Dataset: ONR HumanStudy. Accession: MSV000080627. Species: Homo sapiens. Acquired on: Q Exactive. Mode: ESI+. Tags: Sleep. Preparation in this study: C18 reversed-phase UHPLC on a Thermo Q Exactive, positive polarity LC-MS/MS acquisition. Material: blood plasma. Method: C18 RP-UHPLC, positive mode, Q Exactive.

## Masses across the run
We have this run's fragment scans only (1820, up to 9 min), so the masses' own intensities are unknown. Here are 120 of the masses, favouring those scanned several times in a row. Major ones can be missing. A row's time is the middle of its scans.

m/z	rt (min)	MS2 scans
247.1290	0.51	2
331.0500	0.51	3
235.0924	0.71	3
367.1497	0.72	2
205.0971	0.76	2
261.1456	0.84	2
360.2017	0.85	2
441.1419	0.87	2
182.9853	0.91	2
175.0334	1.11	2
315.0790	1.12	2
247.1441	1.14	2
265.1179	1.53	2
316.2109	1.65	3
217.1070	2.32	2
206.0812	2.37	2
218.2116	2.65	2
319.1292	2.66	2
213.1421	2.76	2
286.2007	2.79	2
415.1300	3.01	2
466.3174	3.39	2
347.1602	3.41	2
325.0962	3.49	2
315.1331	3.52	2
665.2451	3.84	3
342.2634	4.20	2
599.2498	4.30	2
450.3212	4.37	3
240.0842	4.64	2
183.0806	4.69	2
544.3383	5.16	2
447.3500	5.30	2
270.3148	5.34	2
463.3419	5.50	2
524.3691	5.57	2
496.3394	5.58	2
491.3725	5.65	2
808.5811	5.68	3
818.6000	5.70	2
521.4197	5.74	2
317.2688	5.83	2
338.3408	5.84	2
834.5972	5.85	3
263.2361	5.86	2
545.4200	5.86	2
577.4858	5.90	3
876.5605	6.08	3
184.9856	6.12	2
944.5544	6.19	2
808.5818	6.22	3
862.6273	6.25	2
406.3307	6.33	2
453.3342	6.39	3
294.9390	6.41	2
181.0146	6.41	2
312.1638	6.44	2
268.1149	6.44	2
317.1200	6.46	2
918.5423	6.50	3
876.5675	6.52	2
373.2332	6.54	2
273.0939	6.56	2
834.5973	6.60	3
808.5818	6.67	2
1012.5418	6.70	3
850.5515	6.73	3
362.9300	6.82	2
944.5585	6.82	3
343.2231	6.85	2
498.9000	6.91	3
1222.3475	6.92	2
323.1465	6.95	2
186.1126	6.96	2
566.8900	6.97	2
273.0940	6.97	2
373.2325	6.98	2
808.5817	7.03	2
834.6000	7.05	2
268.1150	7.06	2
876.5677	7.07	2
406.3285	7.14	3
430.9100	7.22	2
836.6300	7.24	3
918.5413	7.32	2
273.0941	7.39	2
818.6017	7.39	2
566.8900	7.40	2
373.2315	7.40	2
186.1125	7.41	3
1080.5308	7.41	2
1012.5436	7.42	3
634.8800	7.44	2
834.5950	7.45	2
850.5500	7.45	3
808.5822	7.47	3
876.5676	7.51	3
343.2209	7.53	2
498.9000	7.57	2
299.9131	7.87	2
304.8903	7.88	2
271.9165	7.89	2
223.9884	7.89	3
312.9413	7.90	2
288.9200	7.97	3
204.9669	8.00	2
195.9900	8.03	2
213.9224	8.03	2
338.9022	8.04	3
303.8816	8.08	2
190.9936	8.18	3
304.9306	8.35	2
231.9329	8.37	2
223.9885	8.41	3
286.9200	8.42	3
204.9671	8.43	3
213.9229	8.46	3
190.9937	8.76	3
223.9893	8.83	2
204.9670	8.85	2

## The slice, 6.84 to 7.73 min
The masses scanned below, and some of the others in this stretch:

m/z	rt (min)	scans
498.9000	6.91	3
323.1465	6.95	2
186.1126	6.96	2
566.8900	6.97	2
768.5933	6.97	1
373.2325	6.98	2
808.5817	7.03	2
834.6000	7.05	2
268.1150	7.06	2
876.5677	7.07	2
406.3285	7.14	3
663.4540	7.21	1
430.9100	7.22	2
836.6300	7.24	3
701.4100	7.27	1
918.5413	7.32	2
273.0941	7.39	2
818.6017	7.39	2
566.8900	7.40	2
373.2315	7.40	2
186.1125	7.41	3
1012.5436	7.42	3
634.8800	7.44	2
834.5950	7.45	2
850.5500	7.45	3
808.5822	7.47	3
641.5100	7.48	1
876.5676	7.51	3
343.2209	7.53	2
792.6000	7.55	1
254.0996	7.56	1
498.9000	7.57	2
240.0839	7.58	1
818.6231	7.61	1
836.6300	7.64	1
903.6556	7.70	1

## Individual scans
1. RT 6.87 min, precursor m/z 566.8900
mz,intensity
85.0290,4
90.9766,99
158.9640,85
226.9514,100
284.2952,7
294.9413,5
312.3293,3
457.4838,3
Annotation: Likely salt cluster ion.

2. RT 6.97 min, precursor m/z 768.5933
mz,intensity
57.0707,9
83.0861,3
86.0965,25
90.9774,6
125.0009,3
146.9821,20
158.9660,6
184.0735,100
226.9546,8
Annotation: Fragments: 184.0735 C5H15NO4P+, 86.0965 C5H12N+. Likely the lipid PC O-36:4 (C44H82NO7P, [M+H]+).

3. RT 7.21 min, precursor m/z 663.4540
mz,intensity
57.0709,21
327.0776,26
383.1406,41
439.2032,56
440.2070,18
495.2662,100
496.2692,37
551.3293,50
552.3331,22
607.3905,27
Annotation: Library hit: Tris(2,4-di-tert-butylphenyl)phosphate; C42H63O4P; [M+H]+; CC(C)(C)c1ccc(OP(=O)(Oc2ccc(C(C)(C)C)cc2C(C)(C)C)Oc2ccc(C(C)(C)C)cc2C(C)(C)C)c(C(C)(C)C)c1. Belongs to Organic acids and derivatives > Organic phosphoric acids and derivatives.

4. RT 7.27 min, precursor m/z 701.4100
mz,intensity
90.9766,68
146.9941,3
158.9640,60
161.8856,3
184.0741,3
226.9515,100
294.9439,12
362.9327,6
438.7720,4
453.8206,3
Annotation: Appears at about the same time as scan 3, and together they fit one molecule, C42H63O4P, as [M+H]+ there and [M+K]+ here. The ion is then C42H63KO4P+.

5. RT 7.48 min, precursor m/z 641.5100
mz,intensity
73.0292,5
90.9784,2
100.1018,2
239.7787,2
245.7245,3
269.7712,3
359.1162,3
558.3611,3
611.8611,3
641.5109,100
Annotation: Best ion formula, uncertain: C39H70NaO5+. This ion alone may not settle the call.

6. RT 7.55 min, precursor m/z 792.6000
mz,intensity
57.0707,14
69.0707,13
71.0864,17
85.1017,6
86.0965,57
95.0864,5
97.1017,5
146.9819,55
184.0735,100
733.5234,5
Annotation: Best ion formula, uncertain: C45H83N3O6P+. This ion alone may not settle the call.

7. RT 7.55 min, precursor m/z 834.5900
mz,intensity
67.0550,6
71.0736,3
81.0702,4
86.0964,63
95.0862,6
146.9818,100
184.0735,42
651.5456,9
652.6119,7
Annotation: Assigned ions: 146.9818 C2H5NaO4P+, 95.0862 C7H11+, 86.0964 C5H12N+, 67.0550 C5H7+. Ion C46H86NNaO8P+, likely [M+Na]+ of C46H86NO8P; structure open. Likely class: Glycerophospholipids.

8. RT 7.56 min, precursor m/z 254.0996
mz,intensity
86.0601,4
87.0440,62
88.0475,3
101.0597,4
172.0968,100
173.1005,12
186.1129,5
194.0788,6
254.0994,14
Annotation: Fragments: 194.0788 C8H13NNaO3+, 172.0968 C8H14NO3+, 87.0440 C4H7O2+. [M+Na]+ of C10H17NO5; best candidate, uncertain: 2-[acetyl(2-acetyloxyethyl)amino]ethyl acetate, CC(=O)OCCN(CCOC(C)=O)C(C)=O. Likely class: Carboxylic acids and derivatives.
Structure candidates for C10H17NO5 [M+Na]+, most likely first: 2-[acetyl(2-acetyloxyethyl)amino]ethyl acetate, CC(=O)OCCN(CCOC(C)=O)C(C)=O (0.65); other (0.35)

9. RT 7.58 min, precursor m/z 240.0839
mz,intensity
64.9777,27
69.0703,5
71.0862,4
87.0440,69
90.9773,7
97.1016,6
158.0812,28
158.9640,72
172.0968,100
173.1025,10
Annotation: Low-mass fragments fit 87.0440 C4H7O2+, 69.0703 C5H9+. Formula: undetermined. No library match.

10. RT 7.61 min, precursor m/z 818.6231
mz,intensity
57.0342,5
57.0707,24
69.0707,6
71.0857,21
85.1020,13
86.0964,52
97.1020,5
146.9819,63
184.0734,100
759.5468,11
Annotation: Losses from the precursor: C3H9N to 759.5468. Low-mass fragments fit 86.0964 C5H12N+, 85.1020 C6H13+, 71.0857 C5H11+, 69.0707 C5H9+, 57.0707 C4H9+. Formula: undetermined. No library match.

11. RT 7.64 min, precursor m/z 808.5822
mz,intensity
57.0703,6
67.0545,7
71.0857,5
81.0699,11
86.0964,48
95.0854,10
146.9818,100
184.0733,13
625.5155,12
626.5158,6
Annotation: Fragments: 146.9818 C2H5NaO4P+, 86.0964 C5H12N+. Best ion formula, uncertain: C44H84NNaO8P+. Likely class: Glycerophospholipids.

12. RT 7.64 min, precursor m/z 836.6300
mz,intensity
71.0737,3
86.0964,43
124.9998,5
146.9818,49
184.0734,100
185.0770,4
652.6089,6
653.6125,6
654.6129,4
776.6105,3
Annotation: Best ion formula, uncertain: C47H92KNO6P+. This ion alone may not settle the call.

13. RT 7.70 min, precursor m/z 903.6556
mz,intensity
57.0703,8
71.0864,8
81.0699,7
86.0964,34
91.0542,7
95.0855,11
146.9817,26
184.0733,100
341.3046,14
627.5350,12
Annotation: Low-mass fragments fit 95.0855 C7H11+, 91.0542 C7H7+, 86.0964 C5H12N+, 71.0864 C5H11+, 57.0703 C4H9+. Formula: undetermined. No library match.

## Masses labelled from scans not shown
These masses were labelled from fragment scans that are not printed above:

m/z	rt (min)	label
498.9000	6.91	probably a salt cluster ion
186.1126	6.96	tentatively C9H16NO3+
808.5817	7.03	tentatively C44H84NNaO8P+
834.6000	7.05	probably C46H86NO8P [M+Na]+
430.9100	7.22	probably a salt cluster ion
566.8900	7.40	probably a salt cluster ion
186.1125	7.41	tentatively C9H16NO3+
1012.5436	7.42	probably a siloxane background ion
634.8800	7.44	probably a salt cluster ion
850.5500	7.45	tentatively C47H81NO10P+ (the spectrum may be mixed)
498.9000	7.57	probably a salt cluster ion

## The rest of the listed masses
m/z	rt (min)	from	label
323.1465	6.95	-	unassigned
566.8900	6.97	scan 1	probably a salt cluster ion
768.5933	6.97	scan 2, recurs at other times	likely PC O-36:4, C44H82NO7P [M+H]+ (perhaps background, or a peak's tail)
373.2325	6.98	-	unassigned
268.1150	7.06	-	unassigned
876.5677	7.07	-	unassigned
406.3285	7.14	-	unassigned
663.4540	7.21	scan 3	putatively Tris(2,4-di-tert-butylphenyl)phosphate, C42H63O4P [M+H]+, usually a lab contaminant
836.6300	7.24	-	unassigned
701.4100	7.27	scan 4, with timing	probably [M+K]+ of the molecule that gives 663.4540 (putatively Tris(2,4-di-tert-butylphenyl)phosphate), usually a lab contaminant
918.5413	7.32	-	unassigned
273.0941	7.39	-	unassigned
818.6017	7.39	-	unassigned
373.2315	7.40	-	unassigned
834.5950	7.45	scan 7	probably C46H86NO8P [M+Na]+
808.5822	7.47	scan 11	tentatively C44H84NNaO8P+
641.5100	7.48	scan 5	tentatively C39H70NaO5+
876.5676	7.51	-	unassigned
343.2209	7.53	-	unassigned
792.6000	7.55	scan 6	tentatively C45H83N3O6P+
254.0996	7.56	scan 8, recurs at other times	tentatively 2-[acetyl(2-acetyloxyethyl)amino]ethyl acetate, C10H17NO5 [M+Na]+, usually a lab contaminant (perhaps background, or a peak's tail)
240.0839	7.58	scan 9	unassigned
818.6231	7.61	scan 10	unassigned
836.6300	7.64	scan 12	tentatively C47H92KNO6P+
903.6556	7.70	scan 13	unassigned

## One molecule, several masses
- At 7.21 min, 2 masses probably come from one molecule, putatively Tris(2,4-di-tert-butylphenyl)phosphate (C42H63O4P), usually a lab contaminant: 663.4540 [M+H]+ and 701.4100 [M+K]+.